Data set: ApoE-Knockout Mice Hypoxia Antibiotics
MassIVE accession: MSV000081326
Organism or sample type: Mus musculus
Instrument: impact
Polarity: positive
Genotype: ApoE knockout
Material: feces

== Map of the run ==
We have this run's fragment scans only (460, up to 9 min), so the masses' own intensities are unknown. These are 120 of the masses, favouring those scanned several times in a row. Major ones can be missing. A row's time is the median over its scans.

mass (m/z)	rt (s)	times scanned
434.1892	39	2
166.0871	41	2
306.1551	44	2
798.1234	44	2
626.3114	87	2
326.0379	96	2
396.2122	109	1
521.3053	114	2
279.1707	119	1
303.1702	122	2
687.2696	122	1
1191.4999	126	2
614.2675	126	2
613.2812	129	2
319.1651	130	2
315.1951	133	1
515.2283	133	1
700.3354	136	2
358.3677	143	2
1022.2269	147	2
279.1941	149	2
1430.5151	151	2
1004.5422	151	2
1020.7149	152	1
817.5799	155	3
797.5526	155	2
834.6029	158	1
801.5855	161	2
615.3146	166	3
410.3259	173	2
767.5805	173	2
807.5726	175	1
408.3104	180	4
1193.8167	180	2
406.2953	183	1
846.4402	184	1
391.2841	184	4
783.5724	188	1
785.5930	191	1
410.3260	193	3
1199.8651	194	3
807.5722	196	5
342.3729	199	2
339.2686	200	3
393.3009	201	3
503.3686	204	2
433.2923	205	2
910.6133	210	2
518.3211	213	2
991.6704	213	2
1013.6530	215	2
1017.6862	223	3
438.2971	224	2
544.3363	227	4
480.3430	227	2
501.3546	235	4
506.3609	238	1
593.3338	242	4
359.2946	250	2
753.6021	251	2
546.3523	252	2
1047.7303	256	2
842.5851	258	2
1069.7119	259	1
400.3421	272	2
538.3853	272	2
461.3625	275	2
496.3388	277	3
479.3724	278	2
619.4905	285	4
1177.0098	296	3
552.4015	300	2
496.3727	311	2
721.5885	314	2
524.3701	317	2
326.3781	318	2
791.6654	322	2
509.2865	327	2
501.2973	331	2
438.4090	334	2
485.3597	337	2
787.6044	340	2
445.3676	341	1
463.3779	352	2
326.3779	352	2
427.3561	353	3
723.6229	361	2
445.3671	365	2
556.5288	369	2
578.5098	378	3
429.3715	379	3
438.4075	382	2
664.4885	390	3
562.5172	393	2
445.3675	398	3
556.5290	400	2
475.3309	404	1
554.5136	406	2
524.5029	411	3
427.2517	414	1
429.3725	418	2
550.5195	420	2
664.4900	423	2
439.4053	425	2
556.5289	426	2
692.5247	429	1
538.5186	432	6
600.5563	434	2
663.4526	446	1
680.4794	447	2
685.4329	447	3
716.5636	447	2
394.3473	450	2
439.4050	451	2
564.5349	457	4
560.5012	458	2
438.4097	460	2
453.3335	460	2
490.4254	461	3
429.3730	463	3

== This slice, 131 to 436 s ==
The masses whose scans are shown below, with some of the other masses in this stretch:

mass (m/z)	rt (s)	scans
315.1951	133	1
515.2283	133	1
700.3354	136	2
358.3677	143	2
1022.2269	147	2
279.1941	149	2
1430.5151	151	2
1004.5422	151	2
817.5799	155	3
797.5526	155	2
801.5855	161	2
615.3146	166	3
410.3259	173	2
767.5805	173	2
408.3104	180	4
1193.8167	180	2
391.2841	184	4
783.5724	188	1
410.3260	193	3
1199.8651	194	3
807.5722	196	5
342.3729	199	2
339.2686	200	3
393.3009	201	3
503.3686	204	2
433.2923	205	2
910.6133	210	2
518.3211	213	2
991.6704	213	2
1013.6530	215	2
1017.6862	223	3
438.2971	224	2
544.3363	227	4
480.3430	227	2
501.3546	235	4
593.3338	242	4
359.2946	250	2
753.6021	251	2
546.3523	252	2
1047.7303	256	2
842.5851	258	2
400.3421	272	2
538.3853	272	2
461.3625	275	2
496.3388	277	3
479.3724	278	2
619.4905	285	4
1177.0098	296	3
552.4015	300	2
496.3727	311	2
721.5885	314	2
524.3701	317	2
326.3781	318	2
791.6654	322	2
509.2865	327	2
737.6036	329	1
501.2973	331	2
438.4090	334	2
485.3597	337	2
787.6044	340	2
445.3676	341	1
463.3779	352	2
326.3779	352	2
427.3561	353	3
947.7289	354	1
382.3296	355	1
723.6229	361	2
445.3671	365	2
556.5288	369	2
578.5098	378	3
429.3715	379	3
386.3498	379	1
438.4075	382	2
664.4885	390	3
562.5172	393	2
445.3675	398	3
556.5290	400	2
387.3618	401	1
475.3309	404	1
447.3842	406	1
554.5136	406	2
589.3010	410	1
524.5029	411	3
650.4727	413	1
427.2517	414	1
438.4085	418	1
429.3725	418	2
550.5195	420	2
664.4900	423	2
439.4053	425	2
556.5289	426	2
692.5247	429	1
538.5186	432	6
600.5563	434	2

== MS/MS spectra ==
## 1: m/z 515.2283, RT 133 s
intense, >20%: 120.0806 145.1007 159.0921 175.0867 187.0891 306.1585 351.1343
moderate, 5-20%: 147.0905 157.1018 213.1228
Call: Small ions: 157.1018 C12H13+, 145.1007 C11H13+, 120.0806 C8H10N+. Often a marker: 120.0806 (phenylalanine immonium); isomers are possible.

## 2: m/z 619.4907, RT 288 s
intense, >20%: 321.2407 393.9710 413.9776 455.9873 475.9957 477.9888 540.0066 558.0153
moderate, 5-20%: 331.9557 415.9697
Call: Best ion formula, uncertain: C36H68NaO6+. A better scan would help confirm this. Some main peaks are unassigned, so the spectrum may be mixed.

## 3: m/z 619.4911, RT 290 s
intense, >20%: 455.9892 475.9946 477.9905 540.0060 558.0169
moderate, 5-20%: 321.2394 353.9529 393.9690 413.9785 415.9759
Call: Best ion formula, uncertain: C36H68NaO6+. A better scan would help confirm this. Some main peaks are unassigned, so the spectrum may be mixed.

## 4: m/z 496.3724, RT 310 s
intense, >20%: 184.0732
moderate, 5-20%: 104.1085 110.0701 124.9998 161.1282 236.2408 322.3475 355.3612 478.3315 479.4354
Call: Composition C25H55NO6P+; not identified further. A better scan would help confirm this.
Assigned peaks: 322.3475 = C22H44N+; 184.0732 = C5H15NO4P+; 124.9998 = C2H6O4P+

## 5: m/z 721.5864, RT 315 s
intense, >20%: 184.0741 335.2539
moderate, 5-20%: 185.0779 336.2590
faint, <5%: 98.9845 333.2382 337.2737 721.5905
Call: C39H82N2O7P+; most likely C39H81N2O7P as [M+H]+. No structure assigned.
Assigned peaks: 721.5905 = precursor; 184.0741 = C5H15NO4P+

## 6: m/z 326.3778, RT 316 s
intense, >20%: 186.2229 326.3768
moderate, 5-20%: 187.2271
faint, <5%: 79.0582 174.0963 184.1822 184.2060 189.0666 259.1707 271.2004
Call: [M]+ of C22H48N; probably Didecyl-dimethylammonium, CCCCCCCCCC[N+](C)(C)CCCCCCCCCC or a near isomer. Likely class: Organonitrogen compounds.
Candidates for C22H48N [M]+, with the chance of each: Didecyl-dimethylammonium, CCCCCCCCCC[N+](C)(C)CCCCCCCCCC 0.34; not listed 0.66
Assigned peaks: 326.3768 = precursor; 186.2229 = C12H28N+; 184.2060 = C12H26N+

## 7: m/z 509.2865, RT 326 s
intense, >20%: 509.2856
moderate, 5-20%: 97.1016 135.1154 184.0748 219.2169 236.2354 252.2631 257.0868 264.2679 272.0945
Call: Small ions: 97.1016 C7H13+.

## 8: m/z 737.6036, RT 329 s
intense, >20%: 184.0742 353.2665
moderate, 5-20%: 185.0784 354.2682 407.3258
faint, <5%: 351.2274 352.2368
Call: Formula candidates: C43H81N2O7+ 0.18.

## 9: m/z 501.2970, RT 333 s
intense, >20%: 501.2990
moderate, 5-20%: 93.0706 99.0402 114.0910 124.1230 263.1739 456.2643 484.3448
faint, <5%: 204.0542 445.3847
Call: Best ion formula, uncertain: C24H47NaO7P+. This ion alone may not settle the call.

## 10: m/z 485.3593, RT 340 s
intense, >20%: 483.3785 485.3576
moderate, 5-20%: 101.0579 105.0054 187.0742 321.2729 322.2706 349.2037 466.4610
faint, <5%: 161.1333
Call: Best ion formula, uncertain: C29H50NaO4+. This ion alone may not settle the call.

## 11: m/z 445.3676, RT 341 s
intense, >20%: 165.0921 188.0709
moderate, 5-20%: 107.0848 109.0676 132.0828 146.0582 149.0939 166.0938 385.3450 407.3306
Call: Best ion formula, uncertain: C29H49O3+. Likely class: Prenol lipids.
Assigned peaks: 385.3450 = C27H45O+; 165.0921 = C10H13O2+; 107.0848 = C8H11+

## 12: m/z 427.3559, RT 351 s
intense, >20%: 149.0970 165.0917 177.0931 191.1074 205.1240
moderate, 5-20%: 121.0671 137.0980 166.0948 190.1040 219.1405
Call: Composition C29H47O2+; not identified further. A better scan would help confirm this.
Candidates for C29H46O2 [M+H]+, with the chance of each: CC(C)=CCCC(C)=CCCC(C)CCCC1(C)CCc2c(C)c(O)c(C)c(C)c2O1 0.12; C=CC(C(C)CCC=C(C)CCCC(C)C)C1(C)CCc2c(C)c(O)c(C)c(C)c2O1 0.03; not listed 0.85
Assigned peaks: 205.1240 = C13H17O2+; 191.1074 = C12H15O2+; 165.0917 = C10H13O2+; 149.0970 = C10H13O+

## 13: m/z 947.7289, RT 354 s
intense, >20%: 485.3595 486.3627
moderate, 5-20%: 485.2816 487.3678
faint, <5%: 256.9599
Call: Best ion formula, uncertain: C58H100NaO8+.
Assigned peaks: 485.3595 = C29H50NaO4+

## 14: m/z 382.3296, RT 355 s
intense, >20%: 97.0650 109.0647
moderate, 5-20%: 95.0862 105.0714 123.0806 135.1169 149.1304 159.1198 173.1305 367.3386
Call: Small ions: 135.1169 C10H15+, 95.0862 C7H11+. Formula candidates: C23H44NO3+ 0.30.

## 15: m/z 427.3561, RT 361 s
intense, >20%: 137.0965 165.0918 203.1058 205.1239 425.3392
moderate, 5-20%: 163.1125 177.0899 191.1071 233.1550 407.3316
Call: C29H47O2+; most likely C29H46O2 as [M+H]+. No structure assigned.
Assigned peaks: 233.1550 = C15H21O2+; 205.1239 = C13H17O2+; 203.1058 = C13H15O2+; 191.1071 = C12H15O2+; 165.0918 = C10H13O2+; 163.1125 = C11H15O+; 137.0965 = C9H13O+

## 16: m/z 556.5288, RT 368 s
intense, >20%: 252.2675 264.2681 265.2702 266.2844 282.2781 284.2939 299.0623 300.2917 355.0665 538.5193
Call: Mass differences fit H2O to 538.5193.

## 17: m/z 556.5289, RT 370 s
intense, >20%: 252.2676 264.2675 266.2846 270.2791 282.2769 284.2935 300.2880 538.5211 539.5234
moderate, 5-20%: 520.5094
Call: C34H70NO4+; most likely C34H69NO4 as [M+H]+. No structure assigned.
Assigned peaks: 538.5211 = C34H68NO3+; 520.5094 = C34H66NO2+; 300.2880 = C18H38NO2+; 284.2935 = C18H38NO+; 270.2791 = C17H36NO+; 266.2846 = C18H36N+; 264.2675 = C18H34N+; 252.2676 = C17H34N+

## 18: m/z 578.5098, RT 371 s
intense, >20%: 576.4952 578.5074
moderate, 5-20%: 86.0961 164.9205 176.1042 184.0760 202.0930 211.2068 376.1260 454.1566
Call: Small ions: 86.0961 C5H12N+.

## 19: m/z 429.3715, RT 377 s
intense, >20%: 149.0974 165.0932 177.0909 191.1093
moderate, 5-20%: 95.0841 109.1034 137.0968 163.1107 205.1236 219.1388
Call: Composition C29H49O2+; not identified further.
Assigned peaks: 219.1388 = C14H19O2+; 205.1236 = C13H17O2+; 177.0909 = C11H13O2+; 149.0974 = C10H13O+; 137.0968 = C9H13O+

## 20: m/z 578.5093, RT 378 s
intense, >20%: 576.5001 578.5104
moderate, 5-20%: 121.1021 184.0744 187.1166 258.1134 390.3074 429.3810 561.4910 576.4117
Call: Best ion formula, uncertain: C34H69NNaO4+. This ion alone may not settle the call.

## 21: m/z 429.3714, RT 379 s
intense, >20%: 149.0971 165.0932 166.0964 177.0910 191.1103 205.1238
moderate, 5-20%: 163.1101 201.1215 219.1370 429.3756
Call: Composition C29H49O2+; not identified further. Some main peaks are unassigned, so the spectrum may be mixed.

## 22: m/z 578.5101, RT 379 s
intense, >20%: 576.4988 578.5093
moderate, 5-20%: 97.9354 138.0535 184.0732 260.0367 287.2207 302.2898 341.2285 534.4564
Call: Composition C34H69NNaO4+; not identified further. This ion alone may not settle the call.

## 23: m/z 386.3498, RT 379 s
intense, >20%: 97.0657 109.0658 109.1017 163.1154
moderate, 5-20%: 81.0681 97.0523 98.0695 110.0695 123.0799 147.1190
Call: Small ions: 109.1017 C8H13+, 109.0658 C7H9O+, 97.0657 C6H9O+.

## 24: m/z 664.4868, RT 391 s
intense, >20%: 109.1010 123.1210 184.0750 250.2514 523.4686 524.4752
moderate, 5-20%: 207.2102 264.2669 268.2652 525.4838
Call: Best ion formula, uncertain: C35H71NO8P+. Likely class: Glycerophospholipids.
Assigned peaks: 268.2652 = C17H34NO+; 207.2102 = C15H27+; 184.0750 = C12H10NO+; 109.1010 = C8H13+

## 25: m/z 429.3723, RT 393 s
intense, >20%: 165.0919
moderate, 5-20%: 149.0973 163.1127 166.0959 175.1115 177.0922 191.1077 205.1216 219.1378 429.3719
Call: C29H49O2+; most likely C29H48O2 as [M+H]+. No structure assigned. Likely class: Prenol lipids.
Assigned peaks: 429.3719 = precursor; 219.1378 = C14H19O2+; 205.1216 = C13H17O2+; 191.1077 = C12H15O2+; 177.0922 = C11H13O2+; 175.1115 = C12H15O+; 165.0919 = C10H13O2+; 163.1127 = C11H15O+; 149.0973 = C10H13O+

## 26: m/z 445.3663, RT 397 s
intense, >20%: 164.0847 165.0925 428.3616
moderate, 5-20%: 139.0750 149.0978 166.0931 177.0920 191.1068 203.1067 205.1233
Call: Composition C29H49O3+; not identified further. A better scan would help confirm this.

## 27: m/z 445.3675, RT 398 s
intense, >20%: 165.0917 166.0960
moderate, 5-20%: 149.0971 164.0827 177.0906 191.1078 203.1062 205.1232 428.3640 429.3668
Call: C29H49O3+; most likely C29H48O3 as [M+H]+. No structure assigned. Likely class: Prenol lipids.
Candidates for C29H48O3 [M+H]+, with the chance of each: Cc1c(C)c2c(c(C)c1O)CC(=O)C(C)(CCCC(C)CCCC(C)CCCC(C)C)O2 0.17; Cc1c(C)c2c(c(C)c1O)CCC(C)(CCCC(C)CCCC(C)CCCC1(C)CO1)O2 (in silico) 0.06; not listed 0.77
Assigned peaks: 428.3640 = C29H48O2+•; 205.1232 = C13H17O2+; 203.1062 = C13H15O2+; 191.1078 = C12H15O2+; 177.0906 = C11H13O2+; 165.0917 = C10H13O2+; 164.0827 = C10H12O2+•; 149.0971 = C10H13O+

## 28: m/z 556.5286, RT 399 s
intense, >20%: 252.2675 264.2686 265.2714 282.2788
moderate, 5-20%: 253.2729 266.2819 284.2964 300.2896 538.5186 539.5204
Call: Tentatively the lipid Cer 34:0;O3 (C34H69NO4, [M+H]+).
Assigned peaks: 538.5186 = C34H68NO3+; 300.2896 = C18H38NO2+; 284.2964 = C18H38NO+; 282.2788 = C18H36NO+; 264.2686 = C18H34N+; 252.2675 = C17H34N+

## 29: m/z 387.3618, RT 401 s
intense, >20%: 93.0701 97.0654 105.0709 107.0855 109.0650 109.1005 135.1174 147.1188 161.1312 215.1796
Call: C27H47O+; most likely C27H46O as [M+H]+. No structure assigned.
Candidates for C27H46O [M+H]+, with the chance of each: Allocholesterol, CC(C)CCCC(C)C1CCC2C3CCC4=CC(O)CCC4(C)C3CCC12C 0.19; C=C1CCC(O)CC1CC=C1CCCC2(C)C1CCC2C(C)CCCC(C)C (in silico) 0.05; CC(CCC(C)(C)C)C1CCC2C3CC=C4CC(O)CCC4(C)C3CCC12C 0.03; not listed 0.73
Assigned peaks: 215.1796 = C16H23+; 135.1174 = C10H15+; 109.1005 = C8H13+; 109.0650 = C7H9O+; 107.0855 = C8H11+; 105.0709 = C8H9+; 97.0654 = C6H9O+; 93.0701 = C7H9+

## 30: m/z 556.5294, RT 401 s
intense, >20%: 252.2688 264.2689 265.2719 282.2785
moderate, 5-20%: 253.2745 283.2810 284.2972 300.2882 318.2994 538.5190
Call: Tentatively the lipid Cer 34:0;O3 (C34H69NO4, [M+H]+).
Assigned peaks: 538.5190 = C34H68NO3+; 318.2994 = C18H40NO3+; 300.2882 = C18H38NO2+; 284.2972 = C18H38NO+; 282.2785 = C18H36NO+; 264.2689 = C18H34N+; 252.2688 = C17H34N+

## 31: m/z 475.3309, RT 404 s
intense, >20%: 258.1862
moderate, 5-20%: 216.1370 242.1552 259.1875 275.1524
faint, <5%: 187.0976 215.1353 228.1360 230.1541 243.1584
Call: Best ion formula, uncertain: C31H43N2O2+. A better scan would help confirm this.
Assigned peaks: 258.1862 = C17H24NO+; 242.1552 = C16H20NO+; 230.1541 = C15H20NO+

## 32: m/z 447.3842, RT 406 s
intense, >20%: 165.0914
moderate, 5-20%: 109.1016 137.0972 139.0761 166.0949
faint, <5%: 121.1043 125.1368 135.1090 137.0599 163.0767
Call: Best ion formula, uncertain: C29H51O3+. Likely class: Prenol lipids.
Candidates for C29H50O3 [M+H]+, with the chance of each: 13-hydroxy-alpha-tocopherol, Cc1c(C)c2c(c(C)c1O)CCC(C)(CCCC(C)CCCC(C)CCCC(C)CO)O2 0.08; Cc1c(C)c2c(c(C)c1O)CCC(C)(CCCC(C)CC(O)CC(C)CCCC(C)C)O2 0.05; Cc1c(C)c2c(c(C)c1O)CCC(C)(CCCCCCCCCCCCCCCCO)O2 0.04; not listed 0.83
Assigned peaks: 165.0914 = C10H13O2+; 139.0761 = C8H11O2+; 137.0972 = C9H13O+; 137.0599 = C8H9O2+; 109.1016 = C8H13+

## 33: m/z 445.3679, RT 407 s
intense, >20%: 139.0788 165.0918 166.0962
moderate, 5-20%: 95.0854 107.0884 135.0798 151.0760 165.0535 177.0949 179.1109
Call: Best ion formula, uncertain: C29H49O3+. Likely class: Prenol lipids.
Assigned peaks: 165.0918 = C10H13O2+; 151.0760 = C9H11O2+; 135.0798 = C9H11O+; 95.0854 = C7H11+

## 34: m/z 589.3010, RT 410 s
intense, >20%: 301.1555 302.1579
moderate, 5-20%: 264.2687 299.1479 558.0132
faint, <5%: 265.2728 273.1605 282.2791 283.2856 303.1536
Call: Best ion formula, uncertain: C33H41N4O6+.
Assigned peaks: 301.1555 = C17H21N2O3+

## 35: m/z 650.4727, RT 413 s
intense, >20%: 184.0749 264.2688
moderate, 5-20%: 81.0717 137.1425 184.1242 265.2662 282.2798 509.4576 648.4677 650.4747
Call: Best ion formula, uncertain: C34H69NO8P+. Likely class: Glycerophospholipids.
Assigned peaks: 650.4747 = precursor; 509.4576 = C32H61O4+; 282.2798 = C18H36NO+; 264.2688 = C18H34N+

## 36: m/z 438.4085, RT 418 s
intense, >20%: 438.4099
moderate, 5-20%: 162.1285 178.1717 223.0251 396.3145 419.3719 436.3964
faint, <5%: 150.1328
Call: Small ions: 162.1285 C11H16N+. Formula candidates: C31H52N+ 0.51. Top candidate: [M+H]+ of C31H51N.

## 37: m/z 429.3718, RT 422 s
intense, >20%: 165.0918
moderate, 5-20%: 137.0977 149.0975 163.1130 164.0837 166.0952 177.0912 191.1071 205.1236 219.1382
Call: C29H49O2+; most likely C29H48O2 as [M+H]+. No structure assigned. Likely class: Prenol lipids.
Assigned peaks: 219.1382 = C14H19O2+; 205.1236 = C13H17O2+; 191.1071 = C12H15O2+; 177.0912 = C11H13O2+; 165.0918 = C10H13O2+; 164.0837 = C10H12O2+•; 163.1130 = C11H15O+

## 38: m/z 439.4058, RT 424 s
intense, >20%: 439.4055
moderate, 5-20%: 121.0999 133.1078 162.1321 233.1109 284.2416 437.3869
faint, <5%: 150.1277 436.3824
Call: Best ion formula, uncertain: C30H51N2+. A better scan would help confirm this.

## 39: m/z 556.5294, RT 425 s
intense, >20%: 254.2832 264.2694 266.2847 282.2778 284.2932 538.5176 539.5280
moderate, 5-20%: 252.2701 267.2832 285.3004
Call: C34H70NO4+; most likely C34H69NO4 as [M+H]+. No structure assigned. Likely class: Sphingolipids.
Assigned peaks: 538.5176 = C34H68NO3+; 284.2932 = C18H38NO+; 282.2778 = C18H36NO+; 266.2847 = C18H36N+; 264.2694 = C18H34N+; 254.2832 = C17H36N+; 252.2701 = C17H34N+

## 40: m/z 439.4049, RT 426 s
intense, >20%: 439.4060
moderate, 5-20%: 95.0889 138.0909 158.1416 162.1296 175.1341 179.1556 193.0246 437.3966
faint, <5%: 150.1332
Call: Best ion formula, uncertain: C30H51N2+. A better scan would help confirm this.

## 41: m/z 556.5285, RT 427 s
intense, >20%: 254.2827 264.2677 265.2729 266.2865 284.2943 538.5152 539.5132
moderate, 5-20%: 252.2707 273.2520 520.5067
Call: Tentatively the lipid Cer 34:0;O3 (C34H69NO4, [M+H]+).
Assigned peaks: 520.5067 = C34H66NO2+; 284.2943 = C18H38NO+; 266.2865 = C18H36N+; 264.2677 = C18H34N+

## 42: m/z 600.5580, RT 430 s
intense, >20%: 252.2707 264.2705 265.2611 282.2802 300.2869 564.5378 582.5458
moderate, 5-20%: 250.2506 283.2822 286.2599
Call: Best ion formula, uncertain: C36H74NO5+. Likely class: Sphingolipids.
Assigned peaks: 582.5458 = C36H72NO4+; 564.5378 = C36H70NO3+; 282.2802 = C18H36NO+; 264.2705 = C18H34N+; 252.2707 = C17H34N+

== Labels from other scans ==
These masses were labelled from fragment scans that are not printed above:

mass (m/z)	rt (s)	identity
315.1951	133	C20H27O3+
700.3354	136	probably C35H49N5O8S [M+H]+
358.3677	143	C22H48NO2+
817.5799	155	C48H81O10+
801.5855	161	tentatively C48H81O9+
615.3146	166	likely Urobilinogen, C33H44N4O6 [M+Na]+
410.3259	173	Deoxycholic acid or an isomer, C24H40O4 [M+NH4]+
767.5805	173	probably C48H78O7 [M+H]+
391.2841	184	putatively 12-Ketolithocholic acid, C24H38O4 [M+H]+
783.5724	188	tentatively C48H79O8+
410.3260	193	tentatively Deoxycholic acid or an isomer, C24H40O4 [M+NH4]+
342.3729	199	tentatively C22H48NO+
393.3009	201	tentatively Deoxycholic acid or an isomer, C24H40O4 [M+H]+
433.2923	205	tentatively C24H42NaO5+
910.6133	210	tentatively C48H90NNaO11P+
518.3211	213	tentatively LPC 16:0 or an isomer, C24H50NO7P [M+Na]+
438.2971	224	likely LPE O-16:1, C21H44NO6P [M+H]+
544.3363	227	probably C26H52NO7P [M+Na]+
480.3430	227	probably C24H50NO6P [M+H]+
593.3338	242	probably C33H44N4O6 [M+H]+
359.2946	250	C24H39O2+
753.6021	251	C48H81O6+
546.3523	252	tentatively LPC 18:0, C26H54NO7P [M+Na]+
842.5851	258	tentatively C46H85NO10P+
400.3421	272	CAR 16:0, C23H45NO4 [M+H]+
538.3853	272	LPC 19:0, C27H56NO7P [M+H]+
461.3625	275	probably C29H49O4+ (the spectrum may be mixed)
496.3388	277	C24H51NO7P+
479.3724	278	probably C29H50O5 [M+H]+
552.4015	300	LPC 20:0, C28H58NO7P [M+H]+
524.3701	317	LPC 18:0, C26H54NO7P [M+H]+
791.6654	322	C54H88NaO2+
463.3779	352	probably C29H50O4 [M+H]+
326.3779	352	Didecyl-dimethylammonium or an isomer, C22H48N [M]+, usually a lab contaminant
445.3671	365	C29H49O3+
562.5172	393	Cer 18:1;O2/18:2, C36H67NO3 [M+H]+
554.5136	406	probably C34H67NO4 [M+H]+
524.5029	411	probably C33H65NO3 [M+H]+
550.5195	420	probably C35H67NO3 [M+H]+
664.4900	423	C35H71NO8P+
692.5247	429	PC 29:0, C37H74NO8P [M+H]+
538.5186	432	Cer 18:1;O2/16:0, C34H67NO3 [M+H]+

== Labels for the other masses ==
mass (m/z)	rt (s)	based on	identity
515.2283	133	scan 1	unassigned
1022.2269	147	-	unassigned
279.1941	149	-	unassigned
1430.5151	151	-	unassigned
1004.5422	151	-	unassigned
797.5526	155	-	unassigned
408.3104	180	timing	probably [M+NH4]+ of the molecule that gives 391.2841 (putatively 12-Ketolithocholic acid)
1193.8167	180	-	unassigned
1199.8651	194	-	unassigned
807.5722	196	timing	probably [2M+Na]+ of the molecule that gives 410.3260 (tentatively Deoxycholic acid or an isomer)
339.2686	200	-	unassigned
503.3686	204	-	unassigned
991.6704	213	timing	probably [2M+H]+ of the molecule that gives 518.3211 (tentatively LPC 16:0 or an isomer)
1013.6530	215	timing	probably [2M+Na]+ of the molecule that gives 518.3211 (tentatively LPC 16:0 or an isomer)
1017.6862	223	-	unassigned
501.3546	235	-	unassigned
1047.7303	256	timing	probably [2M+H]+ of the molecule that gives 546.3523 (tentatively LPC 18:0)
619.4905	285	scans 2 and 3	tentatively C36H68NaO6+ (the spectrum may be mixed)
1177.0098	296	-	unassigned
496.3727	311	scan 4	probably C25H55NO6P+
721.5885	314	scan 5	probably C39H81N2O7P [M+H]+
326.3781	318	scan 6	likely Didecyl-dimethylammonium or an isomer, C22H48N [M]+, usually a lab contaminant
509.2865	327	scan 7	unassigned
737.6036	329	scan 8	unassigned
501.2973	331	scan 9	tentatively C24H47NaO7P+
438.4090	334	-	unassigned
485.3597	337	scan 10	tentatively C29H50NaO4+
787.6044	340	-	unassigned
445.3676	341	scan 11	tentatively C29H49O3+
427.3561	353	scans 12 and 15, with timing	probably [M+H-2H2O]+ of the molecule that gives 463.3779 (C29H50O4)
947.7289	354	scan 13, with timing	probably [2M+Na]+ of the molecule that gives 463.3779 (C29H50O4)
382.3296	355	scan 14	unassigned
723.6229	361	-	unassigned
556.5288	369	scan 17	probably C34H69NO4 [M+H]+
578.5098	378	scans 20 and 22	tentatively C34H69NNaO4+
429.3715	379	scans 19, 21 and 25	probably C29H48O2 [M+H]+
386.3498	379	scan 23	unassigned
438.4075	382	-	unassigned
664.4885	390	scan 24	tentatively C35H71NO8P+
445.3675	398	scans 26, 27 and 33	probably C29H48O3 [M+H]+
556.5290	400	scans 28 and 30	tentatively Cer 34:0;O3, C34H69NO4 [M+H]+
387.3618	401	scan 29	probably C27H46O [M+H]+
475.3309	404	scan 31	tentatively C31H43N2O2+
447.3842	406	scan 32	tentatively C29H51O3+
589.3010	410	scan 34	tentatively C33H41N4O6+
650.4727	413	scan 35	tentatively C34H69NO8P+
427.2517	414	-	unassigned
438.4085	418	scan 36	unassigned
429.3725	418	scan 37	probably C29H48O2 [M+H]+
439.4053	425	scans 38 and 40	tentatively C30H51N2+
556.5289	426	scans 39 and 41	tentatively Cer 34:0;O3, C34H69NO4 [M+H]+
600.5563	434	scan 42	tentatively C36H74NO5+

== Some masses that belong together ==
- At 184 s, 2 masses probably come from one molecule, putatively 12-Ketolithocholic acid (C24H38O4): 391.2841 [M+H]+ and 408.3104 [M+NH4]+.
- At 193 s, 2 masses probably come from one molecule, tentatively Deoxycholic acid or an isomer (C24H40O4): 410.3260 [M+NH4]+ and 807.5722 [2M+Na]+.
- At 213 s, 3 masses probably come from one molecule, tentatively LPC 16:0 or an isomer (C24H50NO7P): 518.3211 [M+Na]+, 991.6704 [2M+H]+ and 1013.6530 [2M+Na]+.
- At 252 s, 2 masses probably come from one molecule, tentatively LPC 18:0 (C26H54NO7P): 546.3523 [M+Na]+ and 1047.7303 [2M+H]+.
- At 352 s, 3 masses probably come from one molecule, C29H50O4: 463.3779 [M+H]+, 427.3561 [M+H-2H2O]+ and 947.7289 [2M+Na]+.